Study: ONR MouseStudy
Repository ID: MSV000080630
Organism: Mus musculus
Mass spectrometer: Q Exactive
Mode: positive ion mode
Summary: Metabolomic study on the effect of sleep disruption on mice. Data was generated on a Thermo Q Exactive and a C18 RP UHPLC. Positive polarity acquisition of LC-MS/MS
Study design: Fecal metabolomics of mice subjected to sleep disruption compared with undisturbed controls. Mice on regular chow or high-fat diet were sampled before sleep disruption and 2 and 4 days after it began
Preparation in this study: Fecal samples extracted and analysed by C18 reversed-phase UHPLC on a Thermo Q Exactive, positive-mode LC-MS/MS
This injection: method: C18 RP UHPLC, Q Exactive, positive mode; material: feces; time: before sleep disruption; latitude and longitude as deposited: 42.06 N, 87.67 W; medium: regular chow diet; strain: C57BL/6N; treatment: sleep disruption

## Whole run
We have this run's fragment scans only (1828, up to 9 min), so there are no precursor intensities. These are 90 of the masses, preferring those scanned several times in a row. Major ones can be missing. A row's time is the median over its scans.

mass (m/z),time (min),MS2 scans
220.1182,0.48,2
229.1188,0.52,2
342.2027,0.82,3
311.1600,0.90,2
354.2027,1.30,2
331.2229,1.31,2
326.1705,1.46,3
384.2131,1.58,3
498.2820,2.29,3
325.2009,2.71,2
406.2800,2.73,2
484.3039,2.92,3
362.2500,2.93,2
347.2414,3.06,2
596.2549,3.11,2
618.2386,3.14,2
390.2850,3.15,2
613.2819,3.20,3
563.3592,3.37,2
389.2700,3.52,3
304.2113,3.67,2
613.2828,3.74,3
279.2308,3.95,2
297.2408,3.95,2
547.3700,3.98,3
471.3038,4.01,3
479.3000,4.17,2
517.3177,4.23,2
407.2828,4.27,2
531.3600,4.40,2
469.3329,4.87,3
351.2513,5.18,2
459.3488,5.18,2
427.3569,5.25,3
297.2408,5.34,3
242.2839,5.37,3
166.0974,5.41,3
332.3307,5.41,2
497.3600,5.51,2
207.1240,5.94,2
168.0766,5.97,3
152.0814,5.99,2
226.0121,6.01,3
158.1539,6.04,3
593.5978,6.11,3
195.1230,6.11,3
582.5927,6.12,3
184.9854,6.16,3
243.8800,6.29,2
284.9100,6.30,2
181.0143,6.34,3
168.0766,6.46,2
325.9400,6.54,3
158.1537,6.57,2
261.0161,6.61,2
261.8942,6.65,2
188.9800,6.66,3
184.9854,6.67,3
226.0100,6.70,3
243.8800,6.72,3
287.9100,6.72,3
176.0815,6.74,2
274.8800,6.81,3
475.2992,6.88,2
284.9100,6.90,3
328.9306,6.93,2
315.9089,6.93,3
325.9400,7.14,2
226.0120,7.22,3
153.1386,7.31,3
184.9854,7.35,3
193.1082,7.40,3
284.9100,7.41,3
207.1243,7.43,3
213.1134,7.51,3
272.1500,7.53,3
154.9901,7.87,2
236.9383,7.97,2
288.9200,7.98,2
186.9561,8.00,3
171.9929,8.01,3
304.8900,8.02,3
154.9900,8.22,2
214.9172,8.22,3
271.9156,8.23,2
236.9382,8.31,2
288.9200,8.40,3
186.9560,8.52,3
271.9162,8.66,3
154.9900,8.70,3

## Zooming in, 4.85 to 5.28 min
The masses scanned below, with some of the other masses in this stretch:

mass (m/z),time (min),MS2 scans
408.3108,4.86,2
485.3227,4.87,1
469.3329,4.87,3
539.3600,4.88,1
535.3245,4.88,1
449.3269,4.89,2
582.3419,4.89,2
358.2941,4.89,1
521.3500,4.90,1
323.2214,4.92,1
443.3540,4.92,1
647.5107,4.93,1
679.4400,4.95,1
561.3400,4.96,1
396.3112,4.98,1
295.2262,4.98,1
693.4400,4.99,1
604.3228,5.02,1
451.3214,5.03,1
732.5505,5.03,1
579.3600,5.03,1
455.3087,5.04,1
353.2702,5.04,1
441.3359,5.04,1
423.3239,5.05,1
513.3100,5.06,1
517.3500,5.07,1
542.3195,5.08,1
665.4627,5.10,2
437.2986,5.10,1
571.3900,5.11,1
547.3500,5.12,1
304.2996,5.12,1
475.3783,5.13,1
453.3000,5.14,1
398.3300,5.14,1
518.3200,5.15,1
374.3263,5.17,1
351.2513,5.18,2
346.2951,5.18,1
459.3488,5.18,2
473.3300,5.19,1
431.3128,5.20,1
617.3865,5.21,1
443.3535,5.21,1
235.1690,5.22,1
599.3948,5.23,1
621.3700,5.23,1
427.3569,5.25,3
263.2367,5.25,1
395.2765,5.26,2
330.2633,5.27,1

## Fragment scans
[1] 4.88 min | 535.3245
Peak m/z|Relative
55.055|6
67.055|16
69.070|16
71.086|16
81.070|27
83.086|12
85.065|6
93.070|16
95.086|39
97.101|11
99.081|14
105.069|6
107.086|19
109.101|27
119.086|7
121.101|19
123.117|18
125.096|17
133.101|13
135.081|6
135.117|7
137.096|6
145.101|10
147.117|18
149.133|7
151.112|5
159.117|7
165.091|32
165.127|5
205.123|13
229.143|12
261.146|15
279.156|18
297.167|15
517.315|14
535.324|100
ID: Mass differences fit H2O to 517.315. Fragments with one fitting formula: 159.117 C12H15+, 149.133 C11H17+, 147.117 C11H15+, 145.101 C11H13+, 135.117 C10H15+, 133.101 C10H13+, 123.117 C9H15+, 119.086 C9H11+, 109.101 C8H13+, 107.086 C8H11+, 105.069 C8H9+, 97.101 C7H13+, 95.086 C7H11+, 93.070 C7H9+, 83.086 C6H11+, 81.070 C6H9+, 71.086 C5H11+, 69.070 C5H9+, 67.055 C5H7+, 55.055 C4H7+. Ranked ion formulas (unconfirmed): C25H47N2O10+ 0.12. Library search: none. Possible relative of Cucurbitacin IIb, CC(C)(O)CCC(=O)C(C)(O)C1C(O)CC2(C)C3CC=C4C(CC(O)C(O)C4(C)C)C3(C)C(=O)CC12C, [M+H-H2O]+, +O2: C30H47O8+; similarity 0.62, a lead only.

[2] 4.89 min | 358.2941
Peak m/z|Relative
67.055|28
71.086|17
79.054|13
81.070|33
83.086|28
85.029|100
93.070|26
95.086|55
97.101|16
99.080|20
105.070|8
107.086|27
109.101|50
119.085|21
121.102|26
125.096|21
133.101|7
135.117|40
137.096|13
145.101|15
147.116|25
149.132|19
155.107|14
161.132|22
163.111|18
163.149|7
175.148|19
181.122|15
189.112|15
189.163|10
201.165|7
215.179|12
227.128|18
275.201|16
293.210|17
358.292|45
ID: The ion is C20H40NO4+. Estimated probability 0.98. Likely class: Fatty Acyls.
Peak formulas, by exact mass: m/z 358.292 precursor | m/z 189.163 C14H21+ | m/z 189.112 C9H17O4+ (loss of C11H23N) | m/z 181.122 C11H17O2+ | m/z 175.148 C13H19+ | m/z 163.149 C12H19+ | m/z 163.111 C11H15O+ | m/z 161.132 C12H17+ | m/z 155.107 C9H15O2+ | m/z 149.132 C11H17+ | m/z 147.116 C11H15+ | m/z 145.101 C11H13+ | m/z 137.096 C9H13O+ | m/z 135.117 C10H15+ | m/z 133.101 C10H13+ | m/z 125.096 C8H13O+ | m/z 119.085 C9H11+ | m/z 109.101 C8H13+ | m/z 107.086 C8H11+ | m/z 105.070 C8H9+ | m/z 99.080 C6H11O+ | m/z 97.101 C7H13+ | m/z 95.086 C7H11+ | m/z 93.070 C7H9+ | m/z 85.029 C4H5O2+ | m/z 83.086 C6H11+ | m/z 81.070 C6H9+ | m/z 79.054 C6H7+ | m/z 71.086 C5H11+ | m/z 67.055 C5H7+

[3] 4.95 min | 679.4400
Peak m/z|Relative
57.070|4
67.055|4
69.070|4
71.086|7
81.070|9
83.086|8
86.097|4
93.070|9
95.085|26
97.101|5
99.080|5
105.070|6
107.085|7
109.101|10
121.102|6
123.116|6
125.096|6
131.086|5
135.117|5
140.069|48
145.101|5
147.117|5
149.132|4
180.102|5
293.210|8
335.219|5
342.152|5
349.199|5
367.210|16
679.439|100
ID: Fragments with one fitting formula: 149.132 C11H17+, 147.117 C11H15+, 145.101 C11H13+, 135.117 C10H15+, 131.086 C10H11+, 123.116 C9H15+, 109.101 C8H13+, 107.085 C8H11+, 105.070 C8H9+, 97.101 C7H13+, 95.085 C7H11+, 93.070 C7H9+, 86.097 C5H12N+, 83.086 C6H11+, 81.070 C6H9+, 71.086 C5H11+, 69.070 C5H9+, 67.055 C5H7+, 57.070 C4H9+. No confident formula. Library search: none.

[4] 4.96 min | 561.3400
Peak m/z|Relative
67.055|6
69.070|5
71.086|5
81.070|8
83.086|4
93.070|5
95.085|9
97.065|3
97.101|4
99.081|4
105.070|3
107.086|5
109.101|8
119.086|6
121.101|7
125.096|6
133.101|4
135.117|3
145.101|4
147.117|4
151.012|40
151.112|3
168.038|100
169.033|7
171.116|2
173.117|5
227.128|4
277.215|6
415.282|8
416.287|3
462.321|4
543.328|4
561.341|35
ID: Ion formula probably C32H49O8+. This scan alone may not settle the call. Much of the strong signal is not assigned to this ion.

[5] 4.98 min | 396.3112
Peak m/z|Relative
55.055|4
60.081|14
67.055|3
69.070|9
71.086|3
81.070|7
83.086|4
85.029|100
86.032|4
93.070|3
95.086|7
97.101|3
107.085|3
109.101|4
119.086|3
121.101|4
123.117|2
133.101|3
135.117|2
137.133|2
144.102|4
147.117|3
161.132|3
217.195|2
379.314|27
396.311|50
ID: The ion is C23H42NO4+. Estimated probability 1.00. Likely class: Fatty Acyls.
Peak formulas, by exact mass: m/z 396.311 precursor | m/z 144.102 C7H14NO2+ | m/z 109.101 C8H13+ | m/z 95.086 C7H11+ | m/z 85.029 C4H5O2+ | m/z 83.086 C6H11+ | m/z 81.070 C6H9+ | m/z 69.070 C5H9+ | m/z 60.081 C3H10N+

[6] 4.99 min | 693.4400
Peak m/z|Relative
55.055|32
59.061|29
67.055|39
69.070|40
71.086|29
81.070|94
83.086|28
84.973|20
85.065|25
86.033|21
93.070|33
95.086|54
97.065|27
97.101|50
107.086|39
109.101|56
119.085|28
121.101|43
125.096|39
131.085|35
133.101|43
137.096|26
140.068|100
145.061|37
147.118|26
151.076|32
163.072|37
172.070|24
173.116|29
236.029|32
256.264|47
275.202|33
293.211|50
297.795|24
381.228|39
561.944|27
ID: Ion formula probably C33H66NaO13+. Another ion of the same compound would help confirm this. Estimated probability 0.56.
Peak formulas, by exact mass: m/z 381.228 C21H33O6+ | m/z 275.202 C18H27O2+ | m/z 151.076 C9H11O2+ | m/z 137.096 C9H13O+ | m/z 133.101 C10H13+ | m/z 131.085 C10H11+ | m/z 125.096 C8H13O+ | m/z 119.085 C9H11+ | m/z 109.101 C8H13+ | m/z 107.086 C8H11+ | m/z 97.101 C7H13+ | m/z 97.065 C6H9O+ | m/z 95.086 C7H11+ | m/z 93.070 C7H9+ | m/z 85.065 C5H9O+ | m/z 83.086 C6H11+ | m/z 81.070 C6H9+ | m/z 71.086 C5H11+ | m/z 69.070 C5H9+ | m/z 67.055 C5H7+ | m/z 55.055 C4H7+

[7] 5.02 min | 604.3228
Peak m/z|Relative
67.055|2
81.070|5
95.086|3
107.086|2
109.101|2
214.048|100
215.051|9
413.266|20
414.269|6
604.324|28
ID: Ion formula probably C34H47NNaO7+. Estimated probability 0.64.
Peak formulas, by exact mass: m/z 604.324 precursor | m/z 214.048 C10H9NNaO3+ | m/z 81.070 C6H9+
Structure candidates for C34H47NO7 [M+Na]+, most likely first: CC(CCC(=O)O)C1CCC2C3C(O)CC4CC(OC(=O)CC5C(=O)Nc6ccccc65)CCC4(C)C3CC(O)C12C (in silico): 0.23 | something else: 0.77

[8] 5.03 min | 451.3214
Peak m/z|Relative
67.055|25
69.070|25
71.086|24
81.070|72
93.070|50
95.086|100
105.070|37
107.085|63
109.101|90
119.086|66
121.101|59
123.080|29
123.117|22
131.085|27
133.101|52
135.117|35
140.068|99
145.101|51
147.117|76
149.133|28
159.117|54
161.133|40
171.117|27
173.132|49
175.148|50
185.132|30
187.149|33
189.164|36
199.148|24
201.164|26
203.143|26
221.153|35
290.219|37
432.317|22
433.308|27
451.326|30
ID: The ion is C30H43O3+. Estimated probability 1.00.
Peak formulas, by exact mass: m/z 451.326 precursor | m/z 433.308 C30H41O2+ (loss of H2O) | m/z 221.153 C14H21O2+ | m/z 203.143 C14H19O+ | m/z 201.164 C15H21+ | m/z 199.148 C15H19+ | m/z 189.164 C14H21+ | m/z 187.149 C14H19+ | m/z 185.132 C14H17+ | m/z 175.148 C13H19+ | m/z 173.132 C13H17+ | m/z 171.117 C13H15+ | m/z 161.133 C12H17+ | m/z 159.117 C12H15+ | m/z 149.133 C11H17+ | m/z 147.117 C11H15+ | m/z 145.101 C11H13+ | m/z 135.117 C10H15+ | m/z 133.101 C10H13+ | m/z 131.085 C10H11+ | m/z 123.117 C9H15+ | m/z 123.080 C8H11O+ | m/z 119.086 C9H11+ | m/z 109.101 C8H13+ | m/z 107.085 C8H11+ | m/z 105.070 C8H9+ | m/z 95.086 C7H11+ | m/z 93.070 C7H9+ | m/z 81.070 C6H9+ | m/z 71.086 C5H11+ | m/z 69.070 C5H9+ | m/z 67.055 C5H7+

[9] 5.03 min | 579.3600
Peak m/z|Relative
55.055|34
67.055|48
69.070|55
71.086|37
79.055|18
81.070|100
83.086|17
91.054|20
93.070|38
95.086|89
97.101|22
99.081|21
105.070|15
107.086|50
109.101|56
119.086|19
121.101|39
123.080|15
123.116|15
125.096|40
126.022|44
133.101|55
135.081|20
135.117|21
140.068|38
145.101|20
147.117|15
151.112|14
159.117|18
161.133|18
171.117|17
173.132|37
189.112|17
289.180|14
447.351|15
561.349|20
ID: Mass differences fit H2O to 561.349. Fragments with one fitting formula: 173.132 C13H17+, 171.117 C13H15+, 161.133 C12H17+, 159.117 C12H15+, 147.117 C11H15+, 145.101 C11H13+, 135.117 C10H15+, 133.101 C10H13+, 123.116 C9H15+, 119.086 C9H11+, 109.101 C8H13+, 107.086 C8H11+, 105.070 C8H9+, 97.101 C7H13+, 95.086 C7H11+, 93.070 C7H9+, 91.054 C7H7+, 83.086 C6H11+, 81.070 C6H9+, 79.055 C6H7+, 71.086 C5H11+, 69.070 C5H9+, 67.055 C5H7+, 55.055 C4H7+. Commonly read as 91.054 (benzyl or tropylium), though other structures fit. No confident formula. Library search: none.

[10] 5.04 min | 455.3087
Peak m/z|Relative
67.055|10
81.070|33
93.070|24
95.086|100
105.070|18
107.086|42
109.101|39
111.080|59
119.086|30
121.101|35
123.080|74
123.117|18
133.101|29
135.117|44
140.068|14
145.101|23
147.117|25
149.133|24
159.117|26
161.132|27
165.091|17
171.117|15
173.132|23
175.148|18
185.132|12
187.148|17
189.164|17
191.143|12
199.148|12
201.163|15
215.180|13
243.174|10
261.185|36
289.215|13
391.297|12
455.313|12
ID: Fragments with one fitting formula: 173.132 C13H17+, 171.117 C13H15+, 161.132 C12H17+, 159.117 C12H15+, 149.133 C11H17+, 147.117 C11H15+, 145.101 C11H13+, 135.117 C10H15+, 133.101 C10H13+, 123.117 C9H15+, 119.086 C9H11+, 109.101 C8H13+, 107.086 C8H11+, 105.070 C8H9+, 95.086 C7H11+, 93.070 C7H9+, 81.070 C6H9+, 67.055 C5H7+. No confident formula. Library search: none.

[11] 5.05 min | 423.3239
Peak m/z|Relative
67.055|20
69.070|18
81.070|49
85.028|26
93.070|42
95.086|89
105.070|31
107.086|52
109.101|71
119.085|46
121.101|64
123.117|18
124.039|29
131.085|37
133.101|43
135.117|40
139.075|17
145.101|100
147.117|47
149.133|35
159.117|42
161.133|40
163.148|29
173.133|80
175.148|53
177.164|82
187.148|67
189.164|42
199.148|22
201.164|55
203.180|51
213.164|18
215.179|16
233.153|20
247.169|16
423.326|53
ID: The ion is C29H43O2+. Estimated probability 1.00.
Peak formulas, by exact mass: m/z 423.326 precursor | m/z 247.169 C16H23O2+ (loss of C13H20) | m/z 233.153 C15H21O2+ (loss of C14H22) | m/z 215.179 C16H23+ | m/z 213.164 C16H21+ | m/z 203.180 C15H23+ | m/z 201.164 C15H21+ | m/z 199.148 C15H19+ | m/z 189.164 C14H21+ | m/z 187.148 C14H19+ | m/z 177.164 C13H21+ | m/z 175.148 C13H19+ | m/z 173.133 C13H17+ | m/z 163.148 C12H19+ | m/z 161.133 C12H17+ | m/z 159.117 C12H15+ | m/z 149.133 C11H17+ | m/z 147.117 C11H15+ | m/z 145.101 C11H13+ | m/z 139.075 C8H11O2+ | m/z 135.117 C10H15+ | m/z 133.101 C10H13+ | m/z 131.085 C10H11+ | m/z 123.117 C9H15+ | m/z 119.085 C9H11+ | m/z 109.101 C8H13+ | m/z 107.086 C8H11+ | m/z 105.070 C8H9+ | m/z 95.086 C7H11+ | m/z 93.070 C7H9+ | m/z 85.028 C4H5O2+ | m/z 81.070 C6H9+ | m/z 69.070 C5H9+ | m/z 67.055 C5H7+

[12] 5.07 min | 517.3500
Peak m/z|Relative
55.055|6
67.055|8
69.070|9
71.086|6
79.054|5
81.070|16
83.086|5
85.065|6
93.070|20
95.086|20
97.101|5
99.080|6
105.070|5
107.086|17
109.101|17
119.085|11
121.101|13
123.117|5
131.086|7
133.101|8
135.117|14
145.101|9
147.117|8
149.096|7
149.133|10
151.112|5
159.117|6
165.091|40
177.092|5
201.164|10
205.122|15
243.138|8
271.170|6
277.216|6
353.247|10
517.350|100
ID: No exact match. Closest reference: a known compound, CC(C(O)C=CC(C)(C)O)C1CCC2(C)C3C(=O)C=C4C(CCC(O)C4(C)C)C3(C)CCC12C ([M+H]+ 473.3625), shifted by +43.9898 (+CO2). So [M+H]+ of C31H48O6. The link is tentative.
Peak formulas, by exact mass: m/z 517.350 precursor | m/z 243.138 C16H19O2+ | m/z 205.122 C13H17O2+ | m/z 201.164 C15H21+ | m/z 177.092 C11H13O2+ | m/z 165.091 C10H13O2+ | m/z 159.117 C12H15+ | m/z 149.133 C11H17+ | m/z 149.096 C10H13O+ | m/z 147.117 C11H15+ | m/z 145.101 C11H13+ | m/z 135.117 C10H15+ | m/z 133.101 C10H13+ | m/z 131.086 C10H11+ | m/z 123.117 C9H15+ | m/z 119.085 C9H11+ | m/z 109.101 C8H13+ | m/z 107.086 C8H11+ | m/z 105.070 C8H9+ | m/z 95.086 C7H11+ | m/z 93.070 C7H9+ | m/z 83.086 C6H11+ | m/z 81.070 C6H9+ | m/z 79.054 C6H7+ | m/z 69.070 C5H9+ | m/z 67.055 C5H7+ | m/z 55.055 C4H7+

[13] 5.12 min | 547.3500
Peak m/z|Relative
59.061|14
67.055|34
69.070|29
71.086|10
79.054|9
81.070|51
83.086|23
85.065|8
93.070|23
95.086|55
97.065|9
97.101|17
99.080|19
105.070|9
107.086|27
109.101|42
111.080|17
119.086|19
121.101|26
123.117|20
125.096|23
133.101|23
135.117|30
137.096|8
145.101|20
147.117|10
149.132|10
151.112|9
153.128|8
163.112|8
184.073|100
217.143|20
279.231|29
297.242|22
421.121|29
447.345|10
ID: Fragments with one fitting formula: 149.132 C11H17+, 147.117 C11H15+, 145.101 C11H13+, 135.117 C10H15+, 133.101 C10H13+, 123.117 C9H15+, 119.086 C9H11+, 109.101 C8H13+, 107.086 C8H11+, 105.070 C8H9+, 97.101 C7H13+, 95.086 C7H11+, 93.070 C7H9+, 83.086 C6H11+, 81.070 C6H9+, 79.054 C6H7+, 71.086 C5H11+, 69.070 C5H9+, 67.055 C5H7+, 59.061 C2H7N2+. No confident formula. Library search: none.

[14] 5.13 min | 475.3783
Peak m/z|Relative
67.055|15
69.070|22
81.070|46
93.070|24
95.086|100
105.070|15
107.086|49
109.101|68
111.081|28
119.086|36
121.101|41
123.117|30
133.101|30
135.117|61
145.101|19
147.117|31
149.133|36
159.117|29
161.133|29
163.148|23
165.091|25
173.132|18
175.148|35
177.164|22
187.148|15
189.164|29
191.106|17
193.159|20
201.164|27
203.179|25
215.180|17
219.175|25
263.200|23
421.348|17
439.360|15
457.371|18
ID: The ion is C30H51O4+. Estimated probability 1.00. Likely class: Prenol lipids.
Peak formulas, by exact mass: m/z 439.360 C30H47O2+ (loss of 2 H2O) | m/z 421.348 C30H45O+ (loss of 3 H2O) | m/z 263.200 C17H27O2+ | m/z 219.175 C15H23O+ | m/z 215.180 C16H23+ | m/z 203.179 C15H23+ | m/z 201.164 C15H21+ | m/z 193.159 C13H21O+ | m/z 191.106 C12H15O2+ | m/z 189.164 C14H21+ | m/z 187.148 C14H19+ | m/z 177.164 C13H21+ | m/z 175.148 C13H19+ | m/z 173.132 C13H17+ | m/z 165.091 C10H13O2+ | m/z 163.148 C12H19+ | m/z 161.133 C12H17+ | m/z 159.117 C12H15+ | m/z 149.133 C11H17+ | m/z 147.117 C11H15+ | m/z 145.101 C11H13+ | m/z 135.117 C10H15+ | m/z 133.101 C10H13+ | m/z 123.117 C9H15+ | m/z 119.086 C9H11+ | m/z 111.081 C7H11O+ | m/z 109.101 C8H13+ | m/z 107.086 C8H11+ | m/z 105.070 C8H9+ | m/z 95.086 C7H11+ | m/z 93.070 C7H9+ | m/z 81.070 C6H9+ | m/z 69.070 C5H9+ | m/z 67.055 C5H7+

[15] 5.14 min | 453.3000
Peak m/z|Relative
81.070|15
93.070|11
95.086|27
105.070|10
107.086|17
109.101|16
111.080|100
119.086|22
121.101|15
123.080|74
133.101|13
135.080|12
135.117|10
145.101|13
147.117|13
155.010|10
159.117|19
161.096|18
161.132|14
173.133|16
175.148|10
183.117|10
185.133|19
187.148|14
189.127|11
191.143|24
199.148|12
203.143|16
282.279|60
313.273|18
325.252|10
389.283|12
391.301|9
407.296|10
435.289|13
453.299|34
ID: The ion is C29H41O4+. Estimated probability 0.96.
Peak formulas, by exact mass: m/z 453.299 precursor | m/z 435.289 C29H39O3+ (loss of H2O) | m/z 407.296 C28H39O2+ (loss of CH2O2) | m/z 391.301 C28H39O+ (loss of CH2O3) | m/z 389.283 C28H37O+ (loss of CH2O2 + H2O) | m/z 325.252 C23H33O+ (loss of C6H8O3) | m/z 203.143 C14H19O+ | m/z 199.148 C15H19+ | m/z 191.143 C13H19O+ | m/z 189.127 C13H17O+ | m/z 187.148 C14H19+ | m/z 185.133 C14H17+ | m/z 183.117 C14H15+ | m/z 175.148 C13H19+ | m/z 173.133 C13H17+ | m/z 161.132 C12H17+ | m/z 161.096 C11H13O+ | m/z 159.117 C12H15+ | m/z 147.117 C11H15+ | m/z 145.101 C11H13+ | m/z 135.117 C10H15+ | m/z 135.080 C9H11O+ | m/z 133.101 C10H13+ | m/z 123.080 C8H11O+ | m/z 119.086 C9H11+ | m/z 111.080 C7H11O+ | m/z 109.101 C8H13+ | m/z 107.086 C8H11+ | m/z 105.070 C8H9+ | m/z 95.086 C7H11+ | m/z 93.070 C7H9+ | m/z 81.070 C6H9+

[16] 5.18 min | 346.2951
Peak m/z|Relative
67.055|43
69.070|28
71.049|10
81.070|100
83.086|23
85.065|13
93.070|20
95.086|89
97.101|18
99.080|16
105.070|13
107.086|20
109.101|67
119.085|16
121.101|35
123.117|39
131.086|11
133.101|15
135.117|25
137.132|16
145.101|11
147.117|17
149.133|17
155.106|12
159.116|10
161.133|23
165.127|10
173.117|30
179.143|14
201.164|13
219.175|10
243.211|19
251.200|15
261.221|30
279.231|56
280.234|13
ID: Ion C19H40NO4+, likely [M+NH4]+ of C19H36O4; structure open. Estimated probability 0.93.
Peak formulas, by exact mass: m/z 279.231 C18H31O2+ | m/z 261.221 C18H29O+ | m/z 251.200 C16H27O2+ | m/z 243.211 C18H27+ | m/z 179.143 C12H19O+ | m/z 173.117 C9H17O3+ (loss of C10H23NO) | m/z 165.127 C11H17O+ | m/z 161.133 C12H17+ | m/z 159.116 C12H15+ | m/z 155.106 C9H15O2+ | m/z 149.133 C11H17+ | m/z 147.117 C11H15+ | m/z 145.101 C11H13+ | m/z 137.132 C10H17+ | m/z 135.117 C10H15+ | m/z 133.101 C10H13+ | m/z 131.086 C10H11+ | m/z 123.117 C9H15+ | m/z 119.085 C9H11+ | m/z 109.101 C8H13+ | m/z 107.086 C8H11+ | m/z 105.070 C8H9+ | m/z 99.080 C6H11O+ | m/z 97.101 C7H13+ | m/z 95.086 C7H11+ | m/z 93.070 C7H9+ | m/z 85.065 C5H9O+ | m/z 83.086 C6H11+ | m/z 81.070 C6H9+ | m/z 71.049 C4H7O+ | m/z 69.070 C5H9+ | m/z 67.055 C5H7+

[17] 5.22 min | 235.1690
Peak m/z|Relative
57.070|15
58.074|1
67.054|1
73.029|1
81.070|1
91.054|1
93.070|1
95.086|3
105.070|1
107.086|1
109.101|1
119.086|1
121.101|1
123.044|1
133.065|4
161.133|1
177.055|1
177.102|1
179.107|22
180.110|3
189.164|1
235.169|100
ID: The ion is C15H23O2+. May be an in-source fragment. Estimated probability 1.00.
Peak formulas, by exact mass: m/z 235.169 precursor | m/z 179.107 C11H15O2+ (loss of C4H8) | m/z 133.065 C9H9O+ (loss of C6H14O) | m/z 95.086 C7H11+ (loss of C8H12O2) | m/z 81.070 C6H9+ (loss of C9H14O2) | m/z 57.070 C4H9+ (loss of C11H14O2)

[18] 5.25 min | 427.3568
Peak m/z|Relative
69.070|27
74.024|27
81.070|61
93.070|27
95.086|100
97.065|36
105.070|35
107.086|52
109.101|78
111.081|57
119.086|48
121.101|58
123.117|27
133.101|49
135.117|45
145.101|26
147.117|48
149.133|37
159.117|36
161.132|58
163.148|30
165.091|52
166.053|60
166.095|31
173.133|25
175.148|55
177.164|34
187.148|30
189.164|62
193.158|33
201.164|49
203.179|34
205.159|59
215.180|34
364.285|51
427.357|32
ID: Ion C29H47O2+, likely [M+H]+ of C29H46O2; structure open. Estimated probability 0.82.
Peak formulas, by exact mass: m/z 427.357 precursor | m/z 215.180 C16H23+ | m/z 205.159 C14H21O+ | m/z 203.179 C15H23+ | m/z 201.164 C15H21+ | m/z 193.158 C13H21O+ | m/z 189.164 C14H21+ | m/z 187.148 C14H19+ | m/z 177.164 C13H21+ | m/z 175.148 C13H19+ | m/z 173.133 C13H17+ | m/z 165.091 C10H13O2+ | m/z 163.148 C12H19+ | m/z 161.132 C12H17+ | m/z 159.117 C12H15+ | m/z 149.133 C11H17+ | m/z 147.117 C11H15+ | m/z 145.101 C11H13+ | m/z 135.117 C10H15+ | m/z 133.101 C10H13+ | m/z 123.117 C9H15+ | m/z 119.086 C9H11+ | m/z 111.081 C7H11O+ | m/z 109.101 C8H13+ | m/z 107.086 C8H11+ | m/z 105.070 C8H9+ | m/z 97.065 C6H9O+ | m/z 95.086 C7H11+ | m/z 93.070 C7H9+ | m/z 81.070 C6H9+ | m/z 69.070 C5H9+
Structure candidates for C29H46O2 [M+H]+, most likely first: CC1C(=O)CCC2(C)C1CCC1(C)C2CCC2C3C4OCC3(CCC4(C)C)CCC21C: 0.09 | C=C(C)C1CCC2(CO)CCC3(C)C(CCC4C5(C)CCC(=O)C(C)C5CCC43C)C12: 0.04 | CC1(C)CCC23CCC4(C)C(CCC5C6(C)CCC(=O)C(C)(C)C6CCC54C)C2C1O3: 0.04 | something else: 0.83

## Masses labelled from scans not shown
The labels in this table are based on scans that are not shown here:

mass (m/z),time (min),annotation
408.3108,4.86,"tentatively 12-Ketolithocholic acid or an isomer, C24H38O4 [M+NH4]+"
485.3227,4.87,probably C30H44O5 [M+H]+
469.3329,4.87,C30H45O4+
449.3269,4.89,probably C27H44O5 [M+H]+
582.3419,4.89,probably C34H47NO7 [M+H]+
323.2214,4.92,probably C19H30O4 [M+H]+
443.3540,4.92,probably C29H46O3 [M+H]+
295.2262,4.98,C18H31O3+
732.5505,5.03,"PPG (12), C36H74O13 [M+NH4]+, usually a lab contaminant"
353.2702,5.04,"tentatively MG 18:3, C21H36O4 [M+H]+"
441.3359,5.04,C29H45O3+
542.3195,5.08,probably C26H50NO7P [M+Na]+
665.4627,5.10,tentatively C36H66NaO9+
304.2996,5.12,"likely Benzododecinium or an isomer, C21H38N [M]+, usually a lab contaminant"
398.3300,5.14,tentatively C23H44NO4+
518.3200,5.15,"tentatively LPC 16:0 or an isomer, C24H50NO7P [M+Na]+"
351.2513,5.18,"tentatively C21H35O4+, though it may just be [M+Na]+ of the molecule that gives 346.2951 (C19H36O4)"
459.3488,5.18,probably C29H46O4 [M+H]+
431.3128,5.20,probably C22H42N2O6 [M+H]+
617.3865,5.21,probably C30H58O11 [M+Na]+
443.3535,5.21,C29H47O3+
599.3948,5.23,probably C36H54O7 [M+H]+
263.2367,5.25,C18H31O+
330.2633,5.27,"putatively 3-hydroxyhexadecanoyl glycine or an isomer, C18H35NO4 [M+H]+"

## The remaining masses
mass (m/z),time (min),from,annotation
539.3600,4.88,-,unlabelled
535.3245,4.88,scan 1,unlabelled
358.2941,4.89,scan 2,C20H40NO4+
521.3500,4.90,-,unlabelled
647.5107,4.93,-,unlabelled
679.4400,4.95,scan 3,unlabelled
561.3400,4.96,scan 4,tentatively C32H49O8+ (the spectrum may be mixed)
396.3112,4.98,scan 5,C23H42NO4+
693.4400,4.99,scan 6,tentatively C33H66NaO13+
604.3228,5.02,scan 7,tentatively C34H47NNaO7+
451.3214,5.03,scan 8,C30H43O3+
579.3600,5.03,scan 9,unlabelled
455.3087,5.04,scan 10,unlabelled
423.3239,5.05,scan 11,C29H43O2+
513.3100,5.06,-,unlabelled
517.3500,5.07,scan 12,probably C31H48O6 [M+H]+
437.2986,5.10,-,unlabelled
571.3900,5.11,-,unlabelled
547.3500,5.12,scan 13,unlabelled
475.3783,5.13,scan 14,C30H51O4+
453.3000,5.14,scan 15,C29H41O4+
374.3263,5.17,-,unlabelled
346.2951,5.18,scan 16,probably C19H36O4 [M+NH4]+
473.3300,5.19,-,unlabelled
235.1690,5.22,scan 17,C15H23O2+
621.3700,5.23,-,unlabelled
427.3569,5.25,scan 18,probably C29H46O2 [M+H]+
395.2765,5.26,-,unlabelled